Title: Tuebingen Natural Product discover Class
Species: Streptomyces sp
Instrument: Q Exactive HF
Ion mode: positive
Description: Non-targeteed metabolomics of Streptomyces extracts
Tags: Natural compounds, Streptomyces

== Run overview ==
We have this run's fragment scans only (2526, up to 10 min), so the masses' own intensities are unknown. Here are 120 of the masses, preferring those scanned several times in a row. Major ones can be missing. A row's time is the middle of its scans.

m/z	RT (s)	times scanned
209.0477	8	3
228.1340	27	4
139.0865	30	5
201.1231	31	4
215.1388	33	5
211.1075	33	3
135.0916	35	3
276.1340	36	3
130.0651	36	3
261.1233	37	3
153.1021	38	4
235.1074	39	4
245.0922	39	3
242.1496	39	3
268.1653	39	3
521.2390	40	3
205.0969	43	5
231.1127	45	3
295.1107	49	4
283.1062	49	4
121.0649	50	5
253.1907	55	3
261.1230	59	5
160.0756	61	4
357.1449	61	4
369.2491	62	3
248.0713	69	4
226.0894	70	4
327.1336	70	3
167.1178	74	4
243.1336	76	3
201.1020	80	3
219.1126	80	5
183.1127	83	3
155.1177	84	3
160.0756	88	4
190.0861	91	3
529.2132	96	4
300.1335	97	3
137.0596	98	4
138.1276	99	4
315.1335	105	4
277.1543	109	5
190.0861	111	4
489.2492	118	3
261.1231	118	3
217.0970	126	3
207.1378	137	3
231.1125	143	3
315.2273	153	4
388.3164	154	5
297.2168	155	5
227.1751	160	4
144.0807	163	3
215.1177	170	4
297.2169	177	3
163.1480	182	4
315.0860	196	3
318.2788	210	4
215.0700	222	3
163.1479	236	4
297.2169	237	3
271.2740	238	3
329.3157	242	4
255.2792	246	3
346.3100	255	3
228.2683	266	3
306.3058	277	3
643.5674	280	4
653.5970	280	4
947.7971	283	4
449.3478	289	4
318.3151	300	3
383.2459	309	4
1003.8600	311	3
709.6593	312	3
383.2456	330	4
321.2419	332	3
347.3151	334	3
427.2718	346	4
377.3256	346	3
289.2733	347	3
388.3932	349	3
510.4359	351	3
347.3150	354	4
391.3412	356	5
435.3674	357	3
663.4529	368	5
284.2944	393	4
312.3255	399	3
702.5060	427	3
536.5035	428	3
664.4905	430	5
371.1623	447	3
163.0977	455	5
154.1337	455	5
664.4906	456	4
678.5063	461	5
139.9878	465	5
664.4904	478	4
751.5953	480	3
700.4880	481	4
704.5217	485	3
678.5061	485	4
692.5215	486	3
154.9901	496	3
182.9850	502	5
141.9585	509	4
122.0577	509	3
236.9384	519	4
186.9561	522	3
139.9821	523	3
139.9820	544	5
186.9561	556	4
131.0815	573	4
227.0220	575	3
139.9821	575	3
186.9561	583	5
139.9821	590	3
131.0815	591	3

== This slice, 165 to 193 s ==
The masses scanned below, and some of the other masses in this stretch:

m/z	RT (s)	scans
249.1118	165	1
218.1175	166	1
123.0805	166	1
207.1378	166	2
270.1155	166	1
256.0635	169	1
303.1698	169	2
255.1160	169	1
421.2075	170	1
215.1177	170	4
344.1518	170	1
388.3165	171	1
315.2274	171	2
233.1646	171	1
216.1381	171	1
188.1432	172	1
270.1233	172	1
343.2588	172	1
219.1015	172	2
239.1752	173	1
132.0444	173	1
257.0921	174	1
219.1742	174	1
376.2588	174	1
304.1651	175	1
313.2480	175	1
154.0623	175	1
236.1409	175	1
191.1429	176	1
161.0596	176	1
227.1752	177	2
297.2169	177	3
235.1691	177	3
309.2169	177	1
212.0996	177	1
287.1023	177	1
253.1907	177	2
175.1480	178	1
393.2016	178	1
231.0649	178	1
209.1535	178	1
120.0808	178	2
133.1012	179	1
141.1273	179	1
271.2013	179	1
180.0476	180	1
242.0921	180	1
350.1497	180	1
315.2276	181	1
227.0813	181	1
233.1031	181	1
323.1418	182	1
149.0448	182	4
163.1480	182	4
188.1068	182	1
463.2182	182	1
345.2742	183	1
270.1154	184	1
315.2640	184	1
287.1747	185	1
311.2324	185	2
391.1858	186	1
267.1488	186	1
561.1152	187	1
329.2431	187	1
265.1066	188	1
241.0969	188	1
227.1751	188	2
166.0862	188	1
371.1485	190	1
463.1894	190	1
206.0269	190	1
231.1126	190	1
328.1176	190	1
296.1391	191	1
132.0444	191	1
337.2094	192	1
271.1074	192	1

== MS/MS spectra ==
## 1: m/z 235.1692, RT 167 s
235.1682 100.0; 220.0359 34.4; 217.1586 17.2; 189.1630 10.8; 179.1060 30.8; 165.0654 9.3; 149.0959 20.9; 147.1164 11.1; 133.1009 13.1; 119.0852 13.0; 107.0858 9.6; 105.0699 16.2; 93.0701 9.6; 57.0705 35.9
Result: Ion formula C15H23O2+; adduct and structure open.
Annotated peaks:
57.0705 = C4H9+
93.0701 = C7H9+
105.0699 = C8H9+
107.0858 = C8H11+
119.0852 = C9H11+
133.1009 = C10H13+
147.1164 = C11H15+ (C4H8O2 lost)
149.0959 = C10H13O+ (C5H10O lost)
179.1060 = C11H15O2+ (C4H8 lost)
189.1630 = C14H21+ (CH2O2 lost)
217.1586 = C15H21O+ (H2O lost)
235.1682 = C15H23O2+ precursor

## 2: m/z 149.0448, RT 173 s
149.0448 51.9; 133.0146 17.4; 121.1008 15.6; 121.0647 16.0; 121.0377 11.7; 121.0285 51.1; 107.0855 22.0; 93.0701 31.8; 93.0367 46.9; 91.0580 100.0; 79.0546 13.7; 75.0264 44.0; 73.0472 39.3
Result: Small ions: 79.0546 C6H7+. No confident formula. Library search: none.

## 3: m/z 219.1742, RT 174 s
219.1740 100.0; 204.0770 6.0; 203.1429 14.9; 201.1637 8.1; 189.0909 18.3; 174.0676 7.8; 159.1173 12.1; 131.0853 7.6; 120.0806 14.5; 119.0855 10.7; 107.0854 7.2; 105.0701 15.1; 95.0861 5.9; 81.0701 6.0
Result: Losses from the precursor: H2O to 201.1637. Small ions: 159.1173 C12H15+, 131.0853 C10H11+, 119.0855 C9H11+, 107.0854 C8H11+, 105.0701 C8H9+, 81.0701 C6H9+. No confident formula. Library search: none.

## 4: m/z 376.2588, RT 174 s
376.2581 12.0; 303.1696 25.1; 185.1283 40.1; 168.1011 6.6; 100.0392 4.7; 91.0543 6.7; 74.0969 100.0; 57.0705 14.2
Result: C21H34N3O3+; most likely C21H33N3O3 as [M+H]+. No structure assigned. Likely class: Carboxylic acids and derivatives.
Annotated peaks:
57.0705 = C4H9+
74.0969 = C4H12N+
91.0543 = C7H7+
100.0392 = C4H6NO2+
168.1011 = C9H14NO2+
185.1283 = C9H17N2O2+
303.1696 = C17H23N2O3+ (C4H11N lost)
376.2581 = C21H34N3O3+ precursor

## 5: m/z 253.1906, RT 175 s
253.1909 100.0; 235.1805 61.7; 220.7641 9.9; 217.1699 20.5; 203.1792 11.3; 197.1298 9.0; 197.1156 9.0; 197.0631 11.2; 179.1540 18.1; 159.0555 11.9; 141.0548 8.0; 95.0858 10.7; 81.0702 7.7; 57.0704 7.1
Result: Ion formula probably C14H25N2O2+.
Annotated peaks:
57.0704 = C4H9+
81.0702 = C6H9+
95.0858 = C7H11+
179.1540 = C11H19N2+ (C3H6O2 lost)
217.1699 = C14H21N2+ (2 H2O lost)
235.1805 = C14H23N2O+ (H2O lost)
253.1909 = C14H25N2O2+ precursor

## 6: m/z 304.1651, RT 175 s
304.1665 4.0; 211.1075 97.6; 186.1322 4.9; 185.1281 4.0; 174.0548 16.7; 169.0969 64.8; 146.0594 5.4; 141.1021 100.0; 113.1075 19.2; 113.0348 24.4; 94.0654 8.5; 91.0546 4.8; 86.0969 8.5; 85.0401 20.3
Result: C16H22N3O3+; most likely C16H21N3O3 as [M+H]+. No structure assigned.
Chance of each structure for C16H21N3O3 [M+H]+:
CC(C)CC1NC(=O)C(CC(=O)Nc2ccccc2)NC1=O (in silico), p=16%
other, p=84%
Annotated peaks:
85.0401 = C3H5N2O+
86.0969 = C5H12N+
91.0546 = C7H7+
94.0654 = C6H8N+
113.0348 = C4H5N2O2+
113.1075 = C6H13N2+
141.1021 = C7H13N2O+
146.0594 = C9H8NO+
169.0969 = C8H13N2O2+
174.0548 = C10H8NO2+
185.1281 = C9H17N2O2+
211.1075 = C10H15N2O3+ (C6H7N lost)
304.1665 = C16H22N3O3+ precursor

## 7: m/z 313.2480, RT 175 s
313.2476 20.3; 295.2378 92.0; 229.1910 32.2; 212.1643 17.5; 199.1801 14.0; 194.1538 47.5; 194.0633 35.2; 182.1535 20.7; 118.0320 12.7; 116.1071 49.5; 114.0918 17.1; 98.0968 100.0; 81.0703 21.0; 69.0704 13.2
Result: Ion formula C17H33N2O3+; adduct and structure open.
Annotated peaks:
69.0704 = C5H9+
81.0703 = C6H9+
98.0968 = C6H12N+
114.0918 = C6H12NO+
116.1071 = C6H14NO+
182.1535 = C11H20NO+
194.1538 = C12H20NO+
199.1801 = C11H23N2O+
212.1643 = C12H22NO2+
229.1910 = C12H25N2O2+ (C5H8O lost)
295.2378 = C17H31N2O2+ (H2O lost)
313.2476 = C17H33N2O3+ precursor

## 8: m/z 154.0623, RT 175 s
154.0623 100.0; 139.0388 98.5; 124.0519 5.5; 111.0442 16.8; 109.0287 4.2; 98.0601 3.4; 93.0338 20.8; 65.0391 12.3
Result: Small ions: 139.0388 C7H7O3+, 111.0442 C6H7O2+, 93.0338 C6H5O+. No confident formula. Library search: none.

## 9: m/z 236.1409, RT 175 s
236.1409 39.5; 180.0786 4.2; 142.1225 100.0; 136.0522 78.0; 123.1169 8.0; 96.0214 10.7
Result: Small ions: 142.1225 C8H16NO+, 123.1169 C9H15+. No confident formula. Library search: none.

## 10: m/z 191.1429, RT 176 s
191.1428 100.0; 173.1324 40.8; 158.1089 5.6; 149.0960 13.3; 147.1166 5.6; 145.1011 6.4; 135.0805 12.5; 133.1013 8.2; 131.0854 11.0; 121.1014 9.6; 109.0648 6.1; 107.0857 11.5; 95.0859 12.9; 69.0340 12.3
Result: Ion formula C13H19O+; adduct and structure open.
Annotated peaks:
69.0340 = C4H5O+
95.0859 = C7H11+ (C6H8O lost)
107.0857 = C8H11+ (C5H8O lost)
109.0648 = C7H9O+ (C6H10 lost)
121.1014 = C9H13+ (C4H6O lost)
131.0854 = C10H11+ (C3H8O lost)
133.1013 = C10H13+ (C3H6O lost)
135.0805 = C9H11O+ (C4H8 lost)
145.1011 = C11H13+ (C2H6O lost)
147.1166 = C11H15+ (C2H4O lost)
149.0960 = C10H13O+ (C3H6 lost)
158.1089 = C12H14+•
173.1324 = C13H17+ (H2O lost)
191.1428 = C13H19O+ precursor

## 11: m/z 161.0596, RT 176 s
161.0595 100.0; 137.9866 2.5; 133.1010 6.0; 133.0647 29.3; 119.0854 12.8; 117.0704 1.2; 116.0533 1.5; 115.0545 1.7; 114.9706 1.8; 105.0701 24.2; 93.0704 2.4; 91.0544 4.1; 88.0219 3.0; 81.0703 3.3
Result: Ion formula C10H9O2+; adduct and structure open.
Annotated peaks:
91.0544 = C7H7+ (C3H2O2 lost)
105.0701 = C8H9+ (C2O2 lost)
115.0545 = C9H7+ (CH2O2 lost)
117.0704 = C9H9+ (CO2 lost)
133.0647 = C9H9O+ (CO lost)
161.0595 = C10H9O2+ precursor

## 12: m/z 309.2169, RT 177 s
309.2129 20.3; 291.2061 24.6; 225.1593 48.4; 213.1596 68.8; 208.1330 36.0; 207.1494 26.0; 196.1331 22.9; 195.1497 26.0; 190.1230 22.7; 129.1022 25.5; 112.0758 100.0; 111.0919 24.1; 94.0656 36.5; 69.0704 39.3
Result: C17H29N2O3+; most likely C17H28N2O3 as [M+H]+. No structure assigned.
Annotated peaks:
69.0704 = C5H9+
94.0656 = C6H8N+
111.0919 = C6H11N2+
112.0758 = C6H10NO+
129.1022 = C6H13N2O+
190.1230 = C12H16NO+
195.1497 = C11H19N2O+
196.1331 = C11H18NO2+
207.1494 = C12H19N2O+
208.1330 = C12H18NO2+
213.1596 = C11H21N2O2+ (C6H8O lost)
225.1593 = C12H21N2O2+ (C5H8O lost)
291.2061 = C17H27N2O2+ (H2O lost)

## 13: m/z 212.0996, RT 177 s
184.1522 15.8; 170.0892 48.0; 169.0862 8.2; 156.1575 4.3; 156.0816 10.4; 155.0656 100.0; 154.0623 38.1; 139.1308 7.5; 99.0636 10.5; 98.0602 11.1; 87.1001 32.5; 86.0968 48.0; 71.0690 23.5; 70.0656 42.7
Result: Losses from the precursor: C2H2O to 170.0892. Small ions: 98.0602 C5H8NO+, 86.0968 C5H12N+, 70.0656 C4H8N+. Often a marker: 70.0656 (proline immonium); isomers are possible. No confident formula. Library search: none.

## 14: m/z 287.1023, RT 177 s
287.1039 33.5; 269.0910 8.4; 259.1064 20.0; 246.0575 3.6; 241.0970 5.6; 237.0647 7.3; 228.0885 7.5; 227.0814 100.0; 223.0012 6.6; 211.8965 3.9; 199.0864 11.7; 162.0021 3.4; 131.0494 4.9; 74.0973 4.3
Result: Ion formula C15H15N2O4+; adduct and structure open.
Annotated peaks:
131.0494 = C9H7O+
199.0864 = C12H11N2O+ (C3H4O3 lost)
227.0814 = C13H11N2O2+ (C2H4O2 lost)
241.0970 = C14H13N2O2+ (CH2O2 lost)
287.1039 = C15H15N2O4+ precursor

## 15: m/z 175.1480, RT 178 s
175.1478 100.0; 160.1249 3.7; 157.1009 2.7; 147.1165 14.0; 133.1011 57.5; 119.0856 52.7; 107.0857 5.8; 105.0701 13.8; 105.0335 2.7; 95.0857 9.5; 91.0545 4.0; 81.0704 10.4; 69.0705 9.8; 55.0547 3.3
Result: Ion formula C13H19+; adduct and structure open.
Chance of each structure for C13H20O [M+H-H2O]+:
2,5,5-trimethyl-1,3,6,7-tetrahydronaphthalen-2-ol, CC1(O)CC=C2C(=CCCC2(C)C)C1, p=12%
CC1=CC2=CC(O)CC(C)(C)C2CC1 (in silico), p=3%
other, p=85%
Annotated peaks:
55.0547 = C4H7+
69.0705 = C5H9+
81.0704 = C6H9+ (C7H10 lost)
91.0545 = C7H7+ (C6H12 lost)
95.0857 = C7H11+ (C6H8 lost)
105.0701 = C8H9+ (C5H10 lost)
107.0857 = C8H11+ (C5H8 lost)
119.0856 = C9H11+ (C4H8 lost)
133.1011 = C10H13+ (C3H6 lost)
147.1165 = C11H15+ (C2H4 lost)
175.1478 = C13H19+ precursor

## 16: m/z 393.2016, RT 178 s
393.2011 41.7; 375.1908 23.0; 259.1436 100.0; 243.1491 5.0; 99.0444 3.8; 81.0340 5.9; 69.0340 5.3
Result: C20H29N2O6+; most likely C20H28N2O6 as [M+H]+. No structure assigned. Likely class: Diazanaphthalenes.
Chance of each structure for C20H28N2O6 [M+H]+:
Hunanamycin A, Cc1cc2c3c(c1C)C(C)(C)CCn3c(=O)c(=O)n2CC(O)C(O)C(O)CO, p=49%
Cc1cc2nc(OCC(O)C(O)C(O)CO)c(=O)n3c2c(c1C)C(C)(C)CC3, p=17%
other, p=34%
Annotated peaks:
69.0340 = C4H5O+
81.0340 = C5H5O+
243.1491 = C15H19N2O+
259.1436 = C15H19N2O2+
375.1908 = C20H27N2O5+ (H2O lost)
393.2011 = C20H29N2O6+ precursor

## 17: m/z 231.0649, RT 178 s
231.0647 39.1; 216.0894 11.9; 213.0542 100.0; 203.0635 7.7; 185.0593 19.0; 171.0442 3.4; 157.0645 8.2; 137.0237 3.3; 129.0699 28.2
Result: C13H11O4+; most likely C13H10O4 as [M+H]+. No structure assigned.
Chance of each structure for C13H10O4 [M+H]+:
5-OH-3-methylnaphtho[2-3-c]furan-4,9-dione, Cc1occ2c1C(=O)C1C(O)=CC=CC1C2=O, p=9%
Nocardione A, CC1CC2=C(O1)c1cccc(O)c1C(=O)C2=O, p=3%
other, p=88%
Annotated peaks:
129.0699 = C10H9+
157.0645 = C11H9O+ (C2H2O3 lost)
185.0593 = C12H9O2+ (CH2O2 lost)
213.0542 = C13H9O3+ (H2O lost)
231.0647 = C13H11O4+ precursor

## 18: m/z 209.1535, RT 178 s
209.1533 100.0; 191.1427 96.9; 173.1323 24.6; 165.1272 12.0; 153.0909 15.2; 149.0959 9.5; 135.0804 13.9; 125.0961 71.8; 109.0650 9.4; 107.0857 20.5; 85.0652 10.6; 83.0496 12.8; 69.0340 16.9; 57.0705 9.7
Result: Ion formula C13H21O2+; adduct and structure open.
Chance of each structure for C13H20O2 [M+H]+:
CC(=O)C=CC12OC1(C)CCCC2(C)C, p=19%
Theaspirone, CC1=CC(=O)CC(C)(C)C12CCC(C)O2, p=3%
other, p=78%
Annotated peaks:
57.0705 = C4H9+
69.0340 = C4H5O+
83.0496 = C5H7O+
85.0652 = C5H9O+
107.0857 = C8H11+
109.0650 = C7H9O+
125.0961 = C8H13O+ (C5H8O lost)
135.0804 = C9H11O+ (C4H10O lost)
149.0959 = C10H13O+ (C3H8O lost)
153.0909 = C9H13O2+ (C4H8 lost)
165.1272 = C11H17O+ (C2H4O lost)
173.1323 = C13H17+ (2 H2O lost)
191.1427 = C13H19O+ (H2O lost)
209.1533 = C13H21O2+ precursor

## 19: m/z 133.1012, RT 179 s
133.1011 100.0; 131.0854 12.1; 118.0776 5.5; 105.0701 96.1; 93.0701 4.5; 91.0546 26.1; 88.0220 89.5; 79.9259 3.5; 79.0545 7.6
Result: C10H13+; most likely C10H14O as [M+H-H2O]+. No structure assigned. This scan alone may not settle the call.
Annotated peaks:
79.0545 = C6H7+ (C4H6 lost)
91.0546 = C7H7+ (C3H6 lost)
93.0701 = C7H9+ (C3H4 lost)
105.0701 = C8H9+ (C2H4 lost)
133.1011 = C10H13+ precursor

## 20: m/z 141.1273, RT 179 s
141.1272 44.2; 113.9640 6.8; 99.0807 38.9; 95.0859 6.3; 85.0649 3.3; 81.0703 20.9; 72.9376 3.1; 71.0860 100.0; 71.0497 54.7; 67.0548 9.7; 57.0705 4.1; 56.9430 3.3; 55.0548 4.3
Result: C9H17O+; most likely C9H16O as [M+H]+. No structure assigned.
Chance of each structure for C9H16O [M+H]+:
1-Nonen-4-one, C=CCC(=O)CCCCC, p=12%
other, p=88%
Annotated peaks:
55.0548 = C4H7+ (C5H10O lost)
57.0705 = C4H9+ (C5H8O lost)
67.0548 = C5H7+ (C4H10O lost)
71.0497 = C4H7O+ (C5H10 lost)
71.0860 = C5H11+ (C4H6O lost)
81.0703 = C6H9+ (C3H8O lost)
95.0859 = C7H11+ (C2H6O lost)
99.0807 = C6H11O+ (C3H6 lost)
141.1272 = C9H17O+ precursor

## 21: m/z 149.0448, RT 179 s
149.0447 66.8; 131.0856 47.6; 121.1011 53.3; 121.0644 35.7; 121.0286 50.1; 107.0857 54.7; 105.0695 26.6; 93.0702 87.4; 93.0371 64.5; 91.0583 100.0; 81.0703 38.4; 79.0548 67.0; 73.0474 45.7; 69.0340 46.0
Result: Small ions: 69.0340 C4H5O+. No confident formula. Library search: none.

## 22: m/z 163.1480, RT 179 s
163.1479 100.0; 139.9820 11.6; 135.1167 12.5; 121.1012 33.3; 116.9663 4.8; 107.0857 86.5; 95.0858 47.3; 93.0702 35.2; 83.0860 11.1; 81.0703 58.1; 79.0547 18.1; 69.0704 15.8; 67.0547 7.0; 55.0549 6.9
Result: Ion formula C12H19+; adduct and structure open.
Annotated peaks:
55.0549 = C4H7+
67.0547 = C5H7+ (C7H12 lost)
69.0704 = C5H9+ (C7H10 lost)
79.0547 = C6H7+ (C6H12 lost)
81.0703 = C6H9+ (C6H10 lost)
83.0860 = C6H11+ (C6H8 lost)
93.0702 = C7H9+ (C5H10 lost)
95.0858 = C7H11+ (C5H8 lost)
107.0857 = C8H11+ (C4H8 lost)
121.1012 = C9H13+ (C3H6 lost)
135.1167 = C10H15+ (C2H4 lost)
163.1479 = C12H19+ precursor

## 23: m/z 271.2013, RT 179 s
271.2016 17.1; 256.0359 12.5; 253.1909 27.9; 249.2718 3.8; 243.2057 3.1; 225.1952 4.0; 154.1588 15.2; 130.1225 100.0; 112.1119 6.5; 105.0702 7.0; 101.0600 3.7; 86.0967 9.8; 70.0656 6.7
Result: C14H27N2O3+; most likely C14H26N2O3 as [M+H]+. No structure assigned.
Annotated peaks:
70.0656 = C4H8N+
86.0967 = C5H12N+
105.0702 = C8H9+
112.1119 = C7H14N+
130.1225 = C7H16NO+
154.1588 = C10H20N+
253.1909 = C14H25N2O2+ (H2O lost)
271.2016 = C14H27N2O3+ precursor

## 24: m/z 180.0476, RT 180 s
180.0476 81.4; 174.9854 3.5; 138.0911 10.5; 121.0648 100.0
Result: Ion formula C9H10NOS+; adduct and structure open.
Annotated peaks:
121.0648 = C8H9O+ (CHNS lost)
180.0476 = C9H10NOS+ precursor

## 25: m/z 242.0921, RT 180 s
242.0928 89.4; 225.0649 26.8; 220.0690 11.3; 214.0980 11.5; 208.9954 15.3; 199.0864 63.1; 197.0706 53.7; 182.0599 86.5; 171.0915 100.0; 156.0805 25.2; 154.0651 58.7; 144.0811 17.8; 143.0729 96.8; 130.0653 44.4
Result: C13H12N3O2+; most likely C13H11N3O2 as [M+H]+. No structure assigned.
Chance of each structure for C13H11N3O2 [M+H]+:
O=C1NC(=O)N2Cc3[nH]c4ccccc4c3CC12, p=47%
other, p=53%
Annotated peaks:
130.0653 = C9H8N+
143.0729 = C10H9N+•
144.0811 = C10H10N+ (C3H2N2O2 lost)
154.0651 = C11H8N+ (C2H4N2O2 lost)
156.0805 = C11H10N+ (C2H2N2O2 lost)
171.0915 = C11H11N2+ (C2HNO2 lost)
182.0599 = C12H8NO+ (CH4N2O lost)
197.0706 = C12H9N2O+ (CH3NO lost)
199.0864 = C12H11N2O+ (HNCO lost)
214.0980 = C12H12N3O+ (CO lost)
242.0928 = C13H12N3O2+ precursor

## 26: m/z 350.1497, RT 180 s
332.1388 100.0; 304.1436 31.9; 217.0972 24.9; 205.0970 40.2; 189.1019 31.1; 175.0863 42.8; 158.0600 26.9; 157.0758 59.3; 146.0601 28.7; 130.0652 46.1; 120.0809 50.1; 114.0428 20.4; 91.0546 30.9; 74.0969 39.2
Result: C20H20N3O3+; most likely C20H19N3O3 as [M+H]+. No structure assigned.
Chance of each structure for C20H19N3O3 [M+H]+:
O=C1NC(Cc2ccccc2)C(=O)N2C1CC1(O)c3ccccc3NC21, p=50%
O=C1NC(Cc2cn(O)c3ccccc23)C(=O)NC1Cc1ccccc1, p=6%
other, p=44%
Annotated peaks:
74.0969 = C4H12N+
91.0546 = C7H7+
120.0809 = C8H10N+
130.0652 = C9H8N+
146.0601 = C9H8NO+
157.0758 = C10H9N2+
158.0600 = C10H8NO+
175.0863 = C10H11N2O+
189.1019 = C11H13N2O+
205.0970 = C11H13N2O2+
217.0972 = C12H13N2O2+
332.1388 = C20H18N3O2+ (H2O lost)

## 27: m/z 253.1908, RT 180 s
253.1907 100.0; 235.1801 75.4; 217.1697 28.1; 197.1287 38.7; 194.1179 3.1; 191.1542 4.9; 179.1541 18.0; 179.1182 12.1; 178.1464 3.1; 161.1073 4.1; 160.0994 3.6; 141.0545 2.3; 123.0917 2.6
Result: Ion formula C14H25N2O2+; adduct and structure open. Likely class: Benzene and substituted derivatives.
Annotated peaks:
179.1182 = C10H15N2O+ (C4H10O lost)
179.1541 = C11H19N2+ (C3H6O2 lost)
191.1542 = C12H19N2+ (C2H6O2 lost)
194.1179 = C11H16NO2+ (C3H9N lost)
197.1287 = C10H17N2O2+ (C4H8 lost)
217.1697 = C14H21N2+ (2 H2O lost)
235.1801 = C14H23N2O+ (H2O lost)
253.1907 = C14H25N2O2+ precursor

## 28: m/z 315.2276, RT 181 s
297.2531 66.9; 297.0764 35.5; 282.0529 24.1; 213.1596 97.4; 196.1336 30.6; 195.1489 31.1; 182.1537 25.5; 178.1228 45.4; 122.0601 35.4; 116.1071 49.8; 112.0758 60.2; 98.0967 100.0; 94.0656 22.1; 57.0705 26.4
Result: C16H31N2O4+; most likely C16H30N2O4 as [M+H]+. No structure assigned.
Chance of each structure for C16H30N2O4 [M+H]+:
CC(C)CC(=O)NCC1CCC(NC(=O)CC(C)C)C(O)O1, p=44%
other, p=56%
Annotated peaks:
57.0705 = C4H9+
94.0656 = C6H8N+
98.0967 = C6H12N+
112.0758 = C6H10NO+
116.1071 = C6H14NO+
122.0601 = C7H8NO+
182.1537 = C11H20NO+
195.1489 = C11H19N2O+
196.1336 = C11H18NO2+
213.1596 = C11H21N2O2+

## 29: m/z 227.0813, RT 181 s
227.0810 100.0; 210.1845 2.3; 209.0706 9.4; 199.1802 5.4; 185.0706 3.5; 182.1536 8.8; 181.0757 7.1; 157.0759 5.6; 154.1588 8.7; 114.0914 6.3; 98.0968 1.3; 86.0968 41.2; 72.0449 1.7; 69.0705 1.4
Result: Ion formula probably C13H11N2O2+.

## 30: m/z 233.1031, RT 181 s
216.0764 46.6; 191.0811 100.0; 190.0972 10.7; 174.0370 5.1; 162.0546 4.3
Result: C11H13N4O2+; most likely C11H12N4O2 as [M+H]+. No structure assigned.
Annotated peaks:
162.0546 = C9H8NO2+ (C2H5N3 lost)
190.0972 = C10H12N3O+ (HNCO lost)
191.0811 = C10H11N2O2+ (CH2N2 lost)
216.0764 = C11H10N3O2+ (NH3 lost)

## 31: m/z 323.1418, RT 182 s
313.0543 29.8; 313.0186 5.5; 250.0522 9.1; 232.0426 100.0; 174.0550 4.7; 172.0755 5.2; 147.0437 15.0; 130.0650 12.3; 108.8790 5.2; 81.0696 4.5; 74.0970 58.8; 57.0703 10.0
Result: Small ions: 172.0755 C11H10NO+, 130.0650 C9H8N+, 57.0703 C4H9+. No confident formula. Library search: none.

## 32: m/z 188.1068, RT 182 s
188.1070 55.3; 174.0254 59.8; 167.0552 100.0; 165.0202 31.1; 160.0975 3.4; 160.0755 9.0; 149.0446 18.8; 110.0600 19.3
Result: Ion formula probably C12H14NO+. The call may need more than this one scan. Much of the strong signal is not assigned to this ion.

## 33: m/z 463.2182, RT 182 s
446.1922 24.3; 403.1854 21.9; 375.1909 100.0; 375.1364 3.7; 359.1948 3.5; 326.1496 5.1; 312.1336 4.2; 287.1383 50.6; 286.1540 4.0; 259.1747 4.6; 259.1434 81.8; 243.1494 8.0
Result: Ion formula C22H31N4O7+; adduct and structure open.
Annotated peaks:
243.1494 = C15H19N2O+
259.1434 = C15H19N2O2+
287.1383 = C16H19N2O3+
312.1336 = C17H18N3O3+
326.1496 = C18H20N3O3+
375.1909 = C20H27N2O5+ (C2H4N2O2 lost)
403.1854 = C21H27N2O6+ (CH4N2O lost)
446.1922 = C22H28N3O7+ (NH3 lost)

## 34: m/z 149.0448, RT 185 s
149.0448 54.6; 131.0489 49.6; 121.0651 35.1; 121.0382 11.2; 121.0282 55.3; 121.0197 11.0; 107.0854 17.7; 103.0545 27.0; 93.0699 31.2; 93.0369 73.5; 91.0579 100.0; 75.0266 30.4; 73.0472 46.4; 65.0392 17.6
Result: No confident formula. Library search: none.

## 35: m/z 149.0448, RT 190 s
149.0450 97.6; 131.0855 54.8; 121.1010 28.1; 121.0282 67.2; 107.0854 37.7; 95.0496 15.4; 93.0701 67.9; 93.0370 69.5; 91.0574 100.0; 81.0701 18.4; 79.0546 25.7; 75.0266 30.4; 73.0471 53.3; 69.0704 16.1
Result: Small ions: 95.0496 C6H7O+, 79.0546 C6H7+. No confident formula. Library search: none.

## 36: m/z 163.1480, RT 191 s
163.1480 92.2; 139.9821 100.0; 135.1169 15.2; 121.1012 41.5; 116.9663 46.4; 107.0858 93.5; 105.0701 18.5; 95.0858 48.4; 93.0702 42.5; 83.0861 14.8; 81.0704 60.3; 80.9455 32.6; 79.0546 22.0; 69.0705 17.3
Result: Ion formula C12H19+; adduct and structure open.
Annotated peaks:
69.0705 = C5H9+ (C7H10 lost)
79.0546 = C6H7+ (C6H12 lost)
81.0704 = C6H9+ (C6H10 lost)
83.0861 = C6H11+ (C6H8 lost)
93.0702 = C7H9+ (C5H10 lost)
95.0858 = C7H11+ (C5H8 lost)
105.0701 = C8H9+ (C4H10 lost)
107.0858 = C8H11+ (C4H8 lost)
121.1012 = C9H13+ (C3H6 lost)
135.1169 = C10H15+ (C2H4 lost)
163.1480 = C12H19+ precursor

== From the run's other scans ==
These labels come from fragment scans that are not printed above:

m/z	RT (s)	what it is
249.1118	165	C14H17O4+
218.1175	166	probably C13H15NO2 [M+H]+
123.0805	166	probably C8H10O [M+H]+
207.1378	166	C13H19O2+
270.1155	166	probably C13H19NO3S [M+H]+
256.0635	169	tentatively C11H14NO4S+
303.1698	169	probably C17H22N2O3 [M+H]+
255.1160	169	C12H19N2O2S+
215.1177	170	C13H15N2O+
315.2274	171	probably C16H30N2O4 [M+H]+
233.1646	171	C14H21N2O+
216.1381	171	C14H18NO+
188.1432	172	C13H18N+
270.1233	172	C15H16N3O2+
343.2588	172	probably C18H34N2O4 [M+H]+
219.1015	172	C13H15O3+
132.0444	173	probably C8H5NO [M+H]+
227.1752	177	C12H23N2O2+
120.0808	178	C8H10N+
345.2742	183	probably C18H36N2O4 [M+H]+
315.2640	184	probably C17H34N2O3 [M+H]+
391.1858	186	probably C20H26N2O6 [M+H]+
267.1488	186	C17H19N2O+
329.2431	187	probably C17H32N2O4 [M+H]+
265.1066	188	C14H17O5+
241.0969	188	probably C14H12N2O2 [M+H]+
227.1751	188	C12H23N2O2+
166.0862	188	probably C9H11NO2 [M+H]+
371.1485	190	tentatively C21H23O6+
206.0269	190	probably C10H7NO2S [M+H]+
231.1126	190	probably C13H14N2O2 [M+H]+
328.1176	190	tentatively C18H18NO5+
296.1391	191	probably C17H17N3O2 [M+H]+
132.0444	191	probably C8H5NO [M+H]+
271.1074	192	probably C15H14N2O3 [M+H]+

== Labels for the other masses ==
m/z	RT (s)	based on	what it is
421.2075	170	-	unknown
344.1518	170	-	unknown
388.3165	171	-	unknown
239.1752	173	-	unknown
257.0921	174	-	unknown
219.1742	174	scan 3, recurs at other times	unknown (perhaps background, or a peak's tail)
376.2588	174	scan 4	probably C21H33N3O3 [M+H]+
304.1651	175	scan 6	probably C16H21N3O3 [M+H]+
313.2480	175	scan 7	C17H33N2O3+
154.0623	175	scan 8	unknown
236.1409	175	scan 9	unknown
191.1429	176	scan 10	C13H19O+
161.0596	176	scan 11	C10H9O2+
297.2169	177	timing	probably [M+H-H2O]+ of the molecule that gives 315.2276 (C16H30N2O4)
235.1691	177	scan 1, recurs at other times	C15H23O2+ (perhaps background, or a peak's tail)
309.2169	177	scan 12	probably C17H28N2O3 [M+H]+
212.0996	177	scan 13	unknown
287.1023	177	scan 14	C15H15N2O4+
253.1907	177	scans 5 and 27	tentatively C14H25N2O2+
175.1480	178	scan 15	C13H19+
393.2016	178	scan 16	probably C20H28N2O6 [M+H]+
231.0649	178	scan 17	probably C13H10O4 [M+H]+
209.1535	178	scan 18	C13H21O2+
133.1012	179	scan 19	probably C10H14O [M+H-H2O]+
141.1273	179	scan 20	probably C9H16O [M+H]+
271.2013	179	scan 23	probably C14H26N2O3 [M+H]+
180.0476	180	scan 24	C9H10NOS+
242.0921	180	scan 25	probably C13H11N3O2 [M+H]+
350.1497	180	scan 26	probably C20H19N3O3 [M+H]+
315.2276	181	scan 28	probably C16H30N2O4 [M+H]+
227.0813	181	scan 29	tentatively C13H11N2O2+
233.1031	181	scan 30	probably C11H12N4O2 [M+H]+
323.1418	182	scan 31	unknown
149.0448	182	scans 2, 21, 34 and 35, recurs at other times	unknown (perhaps background, or a peak's tail)
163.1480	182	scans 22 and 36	C12H19+
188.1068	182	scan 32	tentatively C12H14NO+ (the spectrum may be mixed)
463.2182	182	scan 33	C22H31N4O7+
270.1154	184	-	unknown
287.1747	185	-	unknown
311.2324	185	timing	probably [M+H-H2O]+ of the molecule that gives 329.2431 (C17H32N2O4)
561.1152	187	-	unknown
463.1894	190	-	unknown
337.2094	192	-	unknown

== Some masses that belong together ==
- At 181 s, 2 masses probably come from one molecule, C16H30N2O4: 315.2276 [M+H]+ and 297.2169 [M+H-H2O]+.
- At 187 s, 2 masses probably come from one molecule, C17H32N2O4: 329.2431 [M+H]+ and 311.2324 [M+H-H2O]+.